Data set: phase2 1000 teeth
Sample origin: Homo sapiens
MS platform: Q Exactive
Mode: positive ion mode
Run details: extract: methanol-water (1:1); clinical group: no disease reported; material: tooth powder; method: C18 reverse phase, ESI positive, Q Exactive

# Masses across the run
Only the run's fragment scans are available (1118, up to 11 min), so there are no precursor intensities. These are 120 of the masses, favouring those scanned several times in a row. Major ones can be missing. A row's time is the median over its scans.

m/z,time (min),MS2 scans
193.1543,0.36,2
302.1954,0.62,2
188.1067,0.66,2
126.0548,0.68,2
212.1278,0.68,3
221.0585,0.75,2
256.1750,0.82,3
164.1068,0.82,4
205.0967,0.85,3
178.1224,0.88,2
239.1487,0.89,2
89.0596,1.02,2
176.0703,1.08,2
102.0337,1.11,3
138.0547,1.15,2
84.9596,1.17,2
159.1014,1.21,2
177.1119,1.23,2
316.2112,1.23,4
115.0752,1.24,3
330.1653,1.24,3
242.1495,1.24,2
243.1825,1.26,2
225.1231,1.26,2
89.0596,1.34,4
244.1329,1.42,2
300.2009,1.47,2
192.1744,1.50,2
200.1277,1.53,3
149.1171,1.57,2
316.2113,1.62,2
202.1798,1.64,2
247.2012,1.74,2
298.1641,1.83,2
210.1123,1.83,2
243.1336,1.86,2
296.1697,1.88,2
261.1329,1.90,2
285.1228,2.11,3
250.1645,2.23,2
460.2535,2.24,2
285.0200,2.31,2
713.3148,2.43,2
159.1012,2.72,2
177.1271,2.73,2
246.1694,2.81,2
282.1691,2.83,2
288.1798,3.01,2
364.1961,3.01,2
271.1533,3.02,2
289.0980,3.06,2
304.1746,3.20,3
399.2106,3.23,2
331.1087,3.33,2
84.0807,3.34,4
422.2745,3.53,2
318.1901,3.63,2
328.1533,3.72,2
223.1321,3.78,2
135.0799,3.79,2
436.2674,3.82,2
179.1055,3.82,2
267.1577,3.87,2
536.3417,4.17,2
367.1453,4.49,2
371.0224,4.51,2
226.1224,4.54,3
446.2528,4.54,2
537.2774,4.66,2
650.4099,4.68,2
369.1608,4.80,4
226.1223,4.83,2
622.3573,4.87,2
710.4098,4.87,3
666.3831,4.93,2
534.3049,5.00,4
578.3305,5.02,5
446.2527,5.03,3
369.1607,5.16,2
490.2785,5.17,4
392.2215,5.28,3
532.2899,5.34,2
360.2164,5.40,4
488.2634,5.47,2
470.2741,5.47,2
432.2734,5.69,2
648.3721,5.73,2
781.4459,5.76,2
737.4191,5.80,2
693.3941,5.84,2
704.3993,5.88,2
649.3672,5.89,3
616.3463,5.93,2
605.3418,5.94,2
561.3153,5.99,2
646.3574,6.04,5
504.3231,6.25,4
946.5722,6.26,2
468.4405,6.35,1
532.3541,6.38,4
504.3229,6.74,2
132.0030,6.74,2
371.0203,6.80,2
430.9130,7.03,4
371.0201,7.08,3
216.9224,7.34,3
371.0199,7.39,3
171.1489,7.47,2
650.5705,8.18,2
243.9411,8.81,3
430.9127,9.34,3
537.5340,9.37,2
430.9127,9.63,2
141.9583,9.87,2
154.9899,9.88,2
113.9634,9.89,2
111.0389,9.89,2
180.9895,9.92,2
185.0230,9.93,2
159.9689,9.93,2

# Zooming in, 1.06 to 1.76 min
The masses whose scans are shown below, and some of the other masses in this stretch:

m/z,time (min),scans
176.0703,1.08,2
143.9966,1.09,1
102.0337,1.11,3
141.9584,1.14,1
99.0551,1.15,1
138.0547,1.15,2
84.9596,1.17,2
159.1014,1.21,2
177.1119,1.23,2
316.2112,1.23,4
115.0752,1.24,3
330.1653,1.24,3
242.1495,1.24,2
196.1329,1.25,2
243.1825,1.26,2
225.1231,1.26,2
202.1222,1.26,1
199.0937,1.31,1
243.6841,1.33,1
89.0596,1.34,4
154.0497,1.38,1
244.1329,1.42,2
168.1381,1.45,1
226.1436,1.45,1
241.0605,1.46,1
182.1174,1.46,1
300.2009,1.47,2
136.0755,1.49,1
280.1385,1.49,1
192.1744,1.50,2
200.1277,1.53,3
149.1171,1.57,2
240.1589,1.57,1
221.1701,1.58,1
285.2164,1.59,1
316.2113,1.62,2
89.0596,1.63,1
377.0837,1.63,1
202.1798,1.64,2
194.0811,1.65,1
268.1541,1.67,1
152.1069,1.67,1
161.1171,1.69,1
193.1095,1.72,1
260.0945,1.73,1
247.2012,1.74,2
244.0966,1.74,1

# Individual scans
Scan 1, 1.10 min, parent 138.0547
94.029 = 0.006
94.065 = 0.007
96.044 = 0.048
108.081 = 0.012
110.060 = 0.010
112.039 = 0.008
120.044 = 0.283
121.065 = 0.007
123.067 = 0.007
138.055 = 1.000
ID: Composition C7H8NO2+; not identified further.
Assigned peaks:
- 96.044 C5H6NO+ (C2H2O lost)
- 120.044 C7H6NO+ (H2O lost)
- 138.055 precursor

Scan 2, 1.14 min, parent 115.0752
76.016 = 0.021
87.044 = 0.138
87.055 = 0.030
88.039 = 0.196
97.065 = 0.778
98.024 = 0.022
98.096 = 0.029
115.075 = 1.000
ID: Composition C6H11O2+; not identified further. May be an in-source fragment.
Assigned peaks:
- 87.044 C4H7O2+ (C2H4 lost)
- 97.065 C6H9O+ (H2O lost)
- 115.075 precursor

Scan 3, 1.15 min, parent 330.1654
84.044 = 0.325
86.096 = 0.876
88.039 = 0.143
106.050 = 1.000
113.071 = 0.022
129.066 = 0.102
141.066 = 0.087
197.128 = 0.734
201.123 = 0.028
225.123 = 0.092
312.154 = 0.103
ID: Composition C14H24N3O6+; not identified further. Class: Carboxylic acids and derivatives.
Possible structures (probability):
- Glu-Leu-Ser, CC(C)CC(NC(=O)C(N)CCC(=O)O)C(=O)NC(CO)C(=O)O as [M+H-H2O]+, p=0.12
- CC(C)CC(NC(=O)C1CCC(=O)N1)C(=O)NC(CO)C(=O)O as [M+H]+ (in silico), p=0.07
- Glu-Ile-Ser, CCC(C)C(NC(=O)C(N)CCC(=O)O)C(=O)NC(CO)C(=O)O as [M+H-H2O]+, p=0.04
- something else, p=0.77
Assigned peaks:
- 84.044 C4H6NO+
- 86.096 C5H12N+
- 88.039 C3H6NO2+
- 106.050 C3H8NO3+
- 129.066 C5H9N2O2+
- 141.066 C6H9N2O2+
- 197.128 C10H17N2O2+
- 225.123 C11H17N2O3+
- 312.154 C14H22N3O5+ (H2O lost)

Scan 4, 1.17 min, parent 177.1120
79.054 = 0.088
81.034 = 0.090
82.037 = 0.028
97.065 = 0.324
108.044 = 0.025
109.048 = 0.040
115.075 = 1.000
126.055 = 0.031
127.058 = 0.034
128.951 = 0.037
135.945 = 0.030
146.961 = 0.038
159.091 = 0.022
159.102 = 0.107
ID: C8H17O4+; most likely C8H16O4 as [M+H]+. No structure assigned.
Possible structures for C8H16O4 [M+H]+ (probability):
- 2-hydroxyethyl 6-hydroxyhexanoate, O=C(CCCCCO)OCCO, p=0.22
- something else, p=0.78
Assigned peaks:
- 79.054 C6H7+
- 81.034 C5H5O+
- 97.065 C6H9O+
- 115.075 C6H11O2+ (C2H6O2 lost)
- 159.102 C8H15O3+ (H2O lost)

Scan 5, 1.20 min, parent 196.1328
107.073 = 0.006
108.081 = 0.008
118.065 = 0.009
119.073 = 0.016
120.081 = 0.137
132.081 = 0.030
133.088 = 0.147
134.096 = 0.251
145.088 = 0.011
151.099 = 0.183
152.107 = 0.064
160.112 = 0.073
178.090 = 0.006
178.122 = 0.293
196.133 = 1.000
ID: Putatively 2,2'-[(4-Methylphenyl)imino]diethanol (C11H17NO2, [M+H]+): OCCN(CCO)c1ccc(C)cc1.
Assigned peaks:
- 108.081 C7H10N+ (C4H8O2 lost)
- 118.065 C8H8N+
- 120.081 C8H10N+ (C3H8O2 lost)
- 132.081 C9H10N+
- 134.096 C9H12N+ (C2H6O2 lost)
- 151.099 C9H13NO+•
- 152.107 C9H14NO+ (C2H4O lost)
- 160.112 C11H14N+ (2 H2O lost)
- 178.122 C11H16NO+ (H2O lost)
- 196.133 precursor

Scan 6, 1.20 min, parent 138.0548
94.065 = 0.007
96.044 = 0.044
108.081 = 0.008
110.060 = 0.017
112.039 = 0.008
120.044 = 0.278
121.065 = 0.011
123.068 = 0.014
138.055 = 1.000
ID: Composition C7H8NO2+; not identified further.
Assigned peaks:
- 96.044 C5H6NO+ (C2H2O lost)
- 110.060 C6H8NO+ (CO lost)
- 120.044 C7H6NO+ (H2O lost)
- 138.055 precursor

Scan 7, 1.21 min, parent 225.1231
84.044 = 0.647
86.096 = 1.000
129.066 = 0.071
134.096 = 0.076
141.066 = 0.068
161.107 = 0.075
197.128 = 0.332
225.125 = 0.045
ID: Composition C11H17N2O3+; not identified further. Class: Carboxylic acids and derivatives.
Possible structures (probability):
- Pyroglutamylleucine, CC(C)CC(NC(=O)C1CCC(=O)N1)C(=O)O as [M+H-H2O]+, p=0.14
- CC(C)CC1NC(=O)C(CCC(=O)O)NC1=O as [M+H-H2O]+, p=0.13
- CC(C)CC1NC(=O)C2CC(=O)CN2C1=O as [M+H]+ (in silico), p=0.03
- something else, p=0.70
Assigned peaks:
- 84.044 C4H6NO+
- 86.096 C5H12N+
- 129.066 C5H9N2O2+ (C6H8O lost)
- 134.096 C9H12N+ (C2H5NO3 lost)
- 141.066 C6H9N2O2+ (C5H8O lost)
- 161.107 C10H13N2+ (CH2O2 + H2O lost)
- 197.128 C10H17N2O2+ (CO lost)
- 225.125 precursor

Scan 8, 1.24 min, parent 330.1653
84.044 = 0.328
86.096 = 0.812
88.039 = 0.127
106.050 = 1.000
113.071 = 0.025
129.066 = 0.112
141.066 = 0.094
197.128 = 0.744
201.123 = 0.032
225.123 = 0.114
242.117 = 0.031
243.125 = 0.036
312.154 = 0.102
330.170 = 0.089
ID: Composition C14H24N3O6+; not identified further.
Possible structures (probability):
- Glu-Leu-Ser, CC(C)CC(NC(=O)C(N)CCC(=O)O)C(=O)NC(CO)C(=O)O as [M+H-H2O]+, p=0.12
- CC(C)CC(NC(=O)C1CCC(=O)N1)C(=O)NC(CO)C(=O)O as [M+H]+ (in silico), p=0.07
- Glu-Ile-Ser, CCC(C)C(NC(=O)C(N)CCC(=O)O)C(=O)NC(CO)C(=O)O as [M+H-H2O]+, p=0.04
- something else, p=0.77
Assigned peaks:
- 84.044 C4H6NO+
- 86.096 C5H12N+
- 88.039 C3H6NO2+
- 106.050 C3H8NO3+
- 129.066 C5H9N2O2+
- 141.066 C6H9N2O2+
- 197.128 C10H17N2O2+
- 225.123 C11H17N2O3+
- 312.154 C14H22N3O5+ (H2O lost)

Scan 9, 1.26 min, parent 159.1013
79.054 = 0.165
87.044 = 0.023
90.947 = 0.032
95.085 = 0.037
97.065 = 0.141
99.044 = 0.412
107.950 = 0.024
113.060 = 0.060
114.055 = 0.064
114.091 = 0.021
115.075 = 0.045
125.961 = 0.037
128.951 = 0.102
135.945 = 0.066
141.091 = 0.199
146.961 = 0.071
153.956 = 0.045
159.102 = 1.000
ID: Comes out with scan 4, and together they fit one molecule, C8H16O4, as [M+H]+ there and [M+H-H2O]+ here. The ion is then C8H15O3+.
Possible structures for C8H14O3 [M+H]+ (probability):
- 1,4-dioxaspiro[4.5]decan-8-ol, OC1CCC2(CC1)OCCO2, p=0.22
- 1,4-dioxaspiro[4.5]decan-7-ol, OC1CCCC2(C1)OCCO2, p=0.10
- 8-methyl-1,4-dioxaspiro[4.4]nonan-8-ol, CC1(O)CCC2(C1)OCCO2, p=0.07
- 1,4-dioxaspiro[4.5]decan-6-ol, OC1CCCCC12OCCO2, p=0.03
- something else, p=0.58
Assigned peaks:
- 79.054 C6H7+
- 87.044 C4H7O2+ (C4H8O lost)
- 95.085 C7H11+ (CH2O2 + H2O lost)
- 97.065 C6H9O+ (C2H6O2 lost)
- 99.044 C5H7O2+ (C3H8O lost)
- 113.060 C6H9O2+ (C2H6O lost)
- 115.075 C6H11O2+ (C2H4O lost)
- 141.091 C8H13O2+ (H2O lost)
- 159.102 precursor

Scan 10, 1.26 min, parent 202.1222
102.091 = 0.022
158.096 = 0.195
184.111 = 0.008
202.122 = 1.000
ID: C13H16NO+; most likely C13H15NO as [M+H]+. No structure assigned.
Assigned peaks:
- 102.091 C5H12NO+
- 158.096 C11H12N+ (C2H4O lost)
- 184.111 C13H14N+ (H2O lost)
- 202.122 precursor

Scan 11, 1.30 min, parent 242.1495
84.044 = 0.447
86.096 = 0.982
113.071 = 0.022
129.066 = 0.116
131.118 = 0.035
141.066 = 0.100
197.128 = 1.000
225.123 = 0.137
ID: Tentatively CC(C)CC1NC(=O)C(CCC(N)=O)NC1=O or a related isomer (C11H19N3O3, [M+H]+). Class: Carboxylic acids and derivatives.
Assigned peaks:
- 84.044 C4H6NO+
- 86.096 C5H12N+
- 129.066 C5H9N2O2+
- 141.066 C6H9N2O2+
- 197.128 C10H17N2O2+ (CH3NO lost)
- 225.123 C11H17N2O3+ (NH3 lost)

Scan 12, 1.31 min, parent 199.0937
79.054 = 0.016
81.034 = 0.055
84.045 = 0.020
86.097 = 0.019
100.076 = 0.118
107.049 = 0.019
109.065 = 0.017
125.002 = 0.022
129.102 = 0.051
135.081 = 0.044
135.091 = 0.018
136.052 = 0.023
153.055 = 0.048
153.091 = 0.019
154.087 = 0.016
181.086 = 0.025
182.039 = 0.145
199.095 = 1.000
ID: Appears at about the same time as scan 4, and the two masses fit one molecule, C8H16O4, as [M+H]+ there and [M+Na]+ here. Without that clue: By mass alone: 153.055 C8H9O3+, 129.102 C6H13N2O+.

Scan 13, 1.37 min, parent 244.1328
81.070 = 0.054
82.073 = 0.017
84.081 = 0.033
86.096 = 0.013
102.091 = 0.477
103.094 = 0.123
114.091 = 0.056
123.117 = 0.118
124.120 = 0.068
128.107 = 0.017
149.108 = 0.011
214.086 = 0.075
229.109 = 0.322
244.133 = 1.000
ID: Composition C15H18NO2+; not identified further.
Possible structures for C15H17NO2 [M+H]+ (probability):
- 4-methoxy-N-(4-methoxyphenyl)-N-methylaniline, COc1ccc(N(C)c2ccc(OC)cc2)cc1, p=0.14
- something else, p=0.86
Assigned peaks:
- 81.070 C6H9+
- 84.081 C5H10N+
- 102.091 C5H12NO+
- 114.091 C6H12NO+
- 123.117 C9H15+
- 214.086 C13H12NO2+ (C2H6 lost)
- 229.109 C14H15NO2+•
- 244.133 precursor

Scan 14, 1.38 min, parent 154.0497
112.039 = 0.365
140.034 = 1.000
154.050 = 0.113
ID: C7H8NO3+; most likely C7H7NO3 as [M+H]+. No structure assigned. Class: Pyridines and derivatives.
Possible structures for C7H7NO3 [M+H]+ (probability):
- methyl 3-hydroxypyridine-2-carboxylate, COC(=O)c1ncccc1O, p=0.18
- something else, p=0.82
Assigned peaks:
- 112.039 C5H6NO2+ (C2H2O lost)
- 140.034 C6H6NO3+ (CH2 lost)
- 154.050 precursor

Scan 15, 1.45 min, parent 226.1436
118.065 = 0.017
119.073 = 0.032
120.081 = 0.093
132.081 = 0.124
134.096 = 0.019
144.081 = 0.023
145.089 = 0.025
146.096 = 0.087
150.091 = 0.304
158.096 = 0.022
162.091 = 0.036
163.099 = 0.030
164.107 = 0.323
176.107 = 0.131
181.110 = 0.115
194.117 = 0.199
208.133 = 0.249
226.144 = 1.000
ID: C12H20NO3+; most likely C12H19NO3 as [M+H]+. No structure assigned.
Assigned peaks:
- 118.065 C8H8N+
- 120.081 C8H10N+
- 132.081 C9H10N+
- 134.096 C9H12N+ (C3H8O3 lost)
- 144.081 C10H10N+
- 146.096 C10H12N+
- 150.091 C9H12NO+ (C3H8O2 lost)
- 158.096 C11H12N+
- 162.091 C10H12NO+
- 164.107 C10H14NO+ (C2H6O2 lost)
- 176.107 C11H14NO+
- 181.110 C10H15NO2+•
- 194.117 C11H16NO2+ (CH4O lost)
- 208.133 C12H18NO2+ (H2O lost)
- 226.144 precursor

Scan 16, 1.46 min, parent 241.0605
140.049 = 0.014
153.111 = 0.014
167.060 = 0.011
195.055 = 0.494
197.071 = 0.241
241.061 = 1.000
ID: C13H9N2O3+; most likely C13H8N2O3 as [M+H]+. No structure assigned.
Assigned peaks:
- 195.055 C12H7N2O+ (CH2O2 lost)
- 197.071 C12H9N2O+ (CO2 lost)
- 241.061 precursor

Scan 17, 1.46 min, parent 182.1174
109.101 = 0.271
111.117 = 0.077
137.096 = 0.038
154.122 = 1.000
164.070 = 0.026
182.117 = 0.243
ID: Composition C10H16NO2+; not identified further.
Assigned peaks:
- 109.101 C8H13+ (C2H3NO2 lost)
- 111.117 C8H15+ (C2HNO2 lost)
- 154.122 C9H16NO+ (CO lost)
- 182.117 precursor

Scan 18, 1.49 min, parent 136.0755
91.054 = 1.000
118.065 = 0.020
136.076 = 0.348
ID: Composition C8H10NO+; not identified further. Class: Benzene and substituted derivatives.
Assigned peaks:
- 91.054 C7H7+ (CH3NO lost)
- 136.076 precursor

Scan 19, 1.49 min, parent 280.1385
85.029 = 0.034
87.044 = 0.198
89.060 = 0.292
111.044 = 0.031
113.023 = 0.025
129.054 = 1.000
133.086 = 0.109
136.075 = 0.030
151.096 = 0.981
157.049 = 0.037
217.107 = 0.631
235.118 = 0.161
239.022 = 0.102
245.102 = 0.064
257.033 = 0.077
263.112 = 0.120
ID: Best ion formula, uncertain: C11H22NO7+.
Assigned peaks:
- 87.044 C4H7O2+
- 89.060 C4H9O2+
- 129.054 C6H9O3+
- 133.086 C6H13O3+
- 151.096 C6H15O4+
- 217.107 C10H17O5+ (CH5NO2 lost)
- 235.118 C10H19O6+ (CH3NO lost)
- 245.102 C11H17O6+ (H2O + NH3 lost)
- 263.112 C11H19O7+ (NH3 lost)

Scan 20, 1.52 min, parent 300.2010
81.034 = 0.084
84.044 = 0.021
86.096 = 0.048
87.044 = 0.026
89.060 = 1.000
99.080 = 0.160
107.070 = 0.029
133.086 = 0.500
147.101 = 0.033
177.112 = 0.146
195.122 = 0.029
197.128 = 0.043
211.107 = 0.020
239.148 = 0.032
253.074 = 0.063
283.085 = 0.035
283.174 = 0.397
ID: Best structure, with high confidence: Hexaethylene glycol, OCCOCCOCCOCCOCCOCCO (C12H26O7, [M+NH4]+). Class: Organooxygen compounds.
Possible structures for C12H26O7 [M+NH4]+ (probability):
- Hexaethylene glycol, OCCOCCOCCOCCOCCOCCO, p=0.92
- something else, p=0.08
Assigned peaks:
- 81.034 C5H5O+
- 89.060 C4H9O2+ from *CCOCCO
- 99.080 C6H11O+
- 133.086 C6H13O3+ from *CCOCCOCCO
- 283.174 C12H27O7+ (NH3 lost)

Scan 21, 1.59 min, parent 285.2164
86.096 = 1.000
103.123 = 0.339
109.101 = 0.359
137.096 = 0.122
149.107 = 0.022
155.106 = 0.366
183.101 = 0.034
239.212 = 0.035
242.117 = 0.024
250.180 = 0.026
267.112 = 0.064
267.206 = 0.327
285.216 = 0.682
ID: C15H29N2O3+; most likely C15H28N2O3 as [M+H]+. No structure assigned.
Assigned peaks:
- 86.096 C5H12N+
- 103.123 C5H15N2+
- 109.101 C8H13+
- 137.096 C9H13O+
- 155.106 C9H15O2+
- 267.206 C15H27N2O2+ (H2O lost)
- 285.216 precursor

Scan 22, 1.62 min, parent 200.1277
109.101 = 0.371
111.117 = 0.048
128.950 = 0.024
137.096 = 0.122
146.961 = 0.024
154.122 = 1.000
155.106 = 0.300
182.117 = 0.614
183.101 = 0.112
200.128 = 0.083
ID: C10H18NO3+; most likely C10H17NO3 as [M+H]+. No structure assigned.
Assigned peaks:
- 109.101 C8H13+ (C2H5NO3 lost)
- 111.117 C8H15+ (C2H3NO3 lost)
- 137.096 C9H13O+ (CH5NO2 lost)
- 154.122 C9H16NO+ (CH2O2 lost)
- 155.106 C9H15O2+ (CH3NO lost)
- 182.117 C10H16NO2+ (H2O lost)
- 183.101 C10H15O3+ (NH3 lost)
- 200.128 precursor

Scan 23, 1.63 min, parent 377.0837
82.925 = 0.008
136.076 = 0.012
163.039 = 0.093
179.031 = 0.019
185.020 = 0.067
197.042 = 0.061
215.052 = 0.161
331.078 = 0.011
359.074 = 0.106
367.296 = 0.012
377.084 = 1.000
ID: [M+Na]+, C16H18O9, O=C(C=Cc1ccc(O)c(O)c1)OC1CC(O)(C(=O)O)CC(O)C1O, Chlorogenic Acid [level 2].
Assigned peaks:
- 163.039 C9H7O3+ caffeoyl acylium
- 179.031 C7H8NaO4+
- 185.020 C9H6NaO3+
- 197.042 C7H10NaO5+
- 215.052 C7H12NaO6+
- 359.074 C16H16NaO8+ (H2O lost)
- 377.084 precursor

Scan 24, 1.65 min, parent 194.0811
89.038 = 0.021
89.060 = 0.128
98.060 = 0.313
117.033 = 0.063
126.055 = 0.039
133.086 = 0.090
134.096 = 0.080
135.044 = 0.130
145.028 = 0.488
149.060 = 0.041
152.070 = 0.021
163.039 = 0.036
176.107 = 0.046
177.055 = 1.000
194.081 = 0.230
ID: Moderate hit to Ferulamide, c1cc(C=CC(N)=O)cc(OC)c1O; C10H11NO3 as [M+H]+. The formula is firmer than the structure.
Assigned peaks:
- 89.038 C7H5+
- 117.033 C8H5O+ (C2H7NO2 lost)
- 135.044 C8H7O2+ (C2H5NO lost)
- 145.028 C9H5O2+
- 149.060 C9H9O2+ (CH3NO lost)
- 152.070 C8H10NO2+ (C2H2O lost)
- 163.039 C9H7O3+ (CH5N lost)
- 177.055 C10H9O3+ (NH3 lost)
- 194.081 precursor

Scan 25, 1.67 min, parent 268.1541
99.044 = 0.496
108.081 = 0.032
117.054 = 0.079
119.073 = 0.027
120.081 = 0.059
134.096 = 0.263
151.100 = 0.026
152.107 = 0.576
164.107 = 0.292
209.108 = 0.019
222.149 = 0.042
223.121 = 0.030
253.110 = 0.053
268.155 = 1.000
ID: Composition C14H22NO4+; not identified further.
Assigned peaks:
- 99.044 C5H7O2+
- 108.081 C7H10N+
- 117.054 C5H9O3+
- 120.081 C8H10N+
- 134.096 C9H12N+
- 152.107 C9H14NO+
- 164.107 C10H14NO+
- 222.149 C13H20NO2+ (CH2O2 lost)
- 268.155 precursor

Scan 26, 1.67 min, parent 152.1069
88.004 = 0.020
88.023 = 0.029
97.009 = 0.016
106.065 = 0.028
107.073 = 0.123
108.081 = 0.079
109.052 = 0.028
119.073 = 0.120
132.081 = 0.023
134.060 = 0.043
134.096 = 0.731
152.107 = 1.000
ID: Composition C9H14NO+; not identified further.
Assigned peaks:
- 107.073 C7H9N+•
- 108.081 C7H10N+ (C2H4O lost)
- 119.073 C8H9N+•
- 134.096 C9H12N+ (H2O lost)
- 152.107 precursor

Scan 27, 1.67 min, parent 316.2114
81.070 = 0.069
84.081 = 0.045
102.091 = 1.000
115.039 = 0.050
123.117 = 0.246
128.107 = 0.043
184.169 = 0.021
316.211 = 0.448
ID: C16H30NO5+; most likely C16H29NO5 as [M+H]+. No structure assigned. Class: Fatty Acyls.
Possible structures for C16H29NO5 [M+H]+ (probability):
- COC(=O)CCC(=O)OCCN1C(C)(C)CC(O)CC1(C)C, p=0.11
- CC1(C)CC(OC(=O)CCCC(=O)O)CC(C)(C)N1CCO (in silico), p=0.03
- COC(=O)CCC(=O)OC1CC(C)(C)N(CCO)C(C)(C)C1 (in silico), p=0.03
- something else, p=0.83
Assigned peaks:
- 81.070 C6H9+
- 84.081 C5H10N+
- 102.091 C5H12NO+
- 115.039 C5H7O3+
- 123.117 C9H15+
- 128.107 C7H14NO+
- 316.211 precursor

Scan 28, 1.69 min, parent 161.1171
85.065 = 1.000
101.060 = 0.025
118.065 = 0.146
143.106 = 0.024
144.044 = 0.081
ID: C8H17O3+; most likely C8H16O3 as [M+H]+. No structure assigned.
Possible structures for C8H16O3 [M+H]+ (probability):
- 3-[(4S)-2,2-dimethyl-1,3-dioxolan-4-yl]propan-1-ol, CC1(C)OCC(CCCO)O1, p=0.10
- 2,2,6-trimethyl-1,3-dioxepan-5-ol, CC1COC(C)(C)OCC1O, p=0.06
- 2-[(4R)-2,2-dimethyl-1,3-dioxolan-4-yl]propan-2-ol, CC1(C)OCC(C(C)(C)O)O1, p=0.05
- 2-(2,2,4-trimethyl-1,3-dioxolan-4-yl)ethanol, CC1(CCO)COC(C)(C)O1, p=0.05
- something else, p=0.74
Assigned peaks:
- 85.065 C5H9O+ (C3H8O2 lost)

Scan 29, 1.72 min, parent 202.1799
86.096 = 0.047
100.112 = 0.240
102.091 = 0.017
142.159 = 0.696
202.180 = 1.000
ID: C11H24NO2+; most likely C11H23NO2 as [M+H]+. No structure assigned. Class: Carboxylic acids and derivatives.
Assigned peaks:
- 86.096 C5H12N+
- 100.112 C6H14N+
- 142.159 C9H20N+ (C2H4O2 lost)
- 202.180 precursor

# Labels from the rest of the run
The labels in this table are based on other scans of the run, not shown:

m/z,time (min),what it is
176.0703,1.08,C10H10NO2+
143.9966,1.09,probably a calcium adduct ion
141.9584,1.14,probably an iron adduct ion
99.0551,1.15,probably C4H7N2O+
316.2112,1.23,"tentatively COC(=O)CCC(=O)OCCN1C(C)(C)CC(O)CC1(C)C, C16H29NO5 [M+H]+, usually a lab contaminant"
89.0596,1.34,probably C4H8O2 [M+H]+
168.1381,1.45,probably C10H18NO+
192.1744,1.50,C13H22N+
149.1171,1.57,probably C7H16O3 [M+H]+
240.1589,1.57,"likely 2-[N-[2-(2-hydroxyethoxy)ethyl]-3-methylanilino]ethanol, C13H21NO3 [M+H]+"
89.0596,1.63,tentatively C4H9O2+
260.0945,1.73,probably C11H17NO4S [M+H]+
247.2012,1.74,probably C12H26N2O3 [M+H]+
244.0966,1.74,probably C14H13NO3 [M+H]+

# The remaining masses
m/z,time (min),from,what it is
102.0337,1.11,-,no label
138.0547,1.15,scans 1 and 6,C7H8NO2+
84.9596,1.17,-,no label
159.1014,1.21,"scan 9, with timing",probably [M+H-H2O]+ of the molecule that gives 177.1119 (C8H16O4)
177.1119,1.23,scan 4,probably C8H16O4 [M+H]+
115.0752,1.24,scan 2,C6H11O2+
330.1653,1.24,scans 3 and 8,C14H24N3O6+
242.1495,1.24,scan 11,"tentatively CC(C)CC1NC(=O)C(CCC(N)=O)NC1=O or an isomer, C11H19N3O3 [M+H]+"
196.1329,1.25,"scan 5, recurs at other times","putatively 2,2'-[(4-Methylphenyl)imino]diethanol, C11H17NO2 [M+H]+, usually a lab contaminant (perhaps background, or a peak's tail)"
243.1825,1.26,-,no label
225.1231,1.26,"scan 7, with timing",probably [M+H-NH3]+ of the molecule that gives 242.1495 (tentatively CC(C)CC1NC(=O)C(CCC(N)=O)NC1=O or an isomer)
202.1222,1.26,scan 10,probably C13H15NO [M+H]+
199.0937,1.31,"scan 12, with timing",probably [M+Na]+ of the molecule that gives 177.1119 (C8H16O4)
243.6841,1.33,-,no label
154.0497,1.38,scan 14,probably C7H7NO3 [M+H]+
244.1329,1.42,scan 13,C15H18NO2+
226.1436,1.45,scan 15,probably C12H19NO3 [M+H]+
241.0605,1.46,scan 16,probably C13H8N2O3 [M+H]+
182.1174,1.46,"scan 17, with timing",probably [M+H-H2O]+ of the molecule that gives 200.1277 (C10H17NO3)
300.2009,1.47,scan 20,"Hexaethylene glycol, C12H26O7 [M+NH4]+, usually a lab contaminant"
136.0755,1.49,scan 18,C8H10NO+
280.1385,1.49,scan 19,tentatively C11H22NO7+
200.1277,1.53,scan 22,probably C10H17NO3 [M+H]+
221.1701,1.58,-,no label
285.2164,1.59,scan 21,probably C15H28N2O3 [M+H]+
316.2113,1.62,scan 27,probably C16H29NO5 [M+H]+
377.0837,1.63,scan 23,"putatively Chlorogenic Acid, C16H18O9 [M+Na]+"
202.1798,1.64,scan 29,probably C11H23NO2 [M+H]+
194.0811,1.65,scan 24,"tentatively Ferulamide or an isomer, C10H11NO3 [M+H]+"
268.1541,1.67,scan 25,C14H22NO4+
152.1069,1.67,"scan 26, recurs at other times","C9H14NO+ (perhaps background, or a peak's tail)"
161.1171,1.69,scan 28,probably C8H16O3 [M+H]+
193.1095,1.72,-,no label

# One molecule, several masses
- At 1.23 min, 3 masses probably come from one molecule, C8H16O4: 177.1119 [M+H]+, 199.0937 [M+Na]+ and 159.1014 [M+H-H2O]+.
- At 1.24 min, 2 masses probably come from one molecule, tentatively CC(C)CC1NC(=O)C(CCC(N)=O)NC1=O or an isomer (C11H19N3O3): 242.1495 [M+H]+ and 225.1231 [M+H-NH3]+.
- At 1.53 min, 2 masses probably come from one molecule, C10H17NO3: 200.1277 [M+H]+ and 182.1174 [M+H-H2O]+.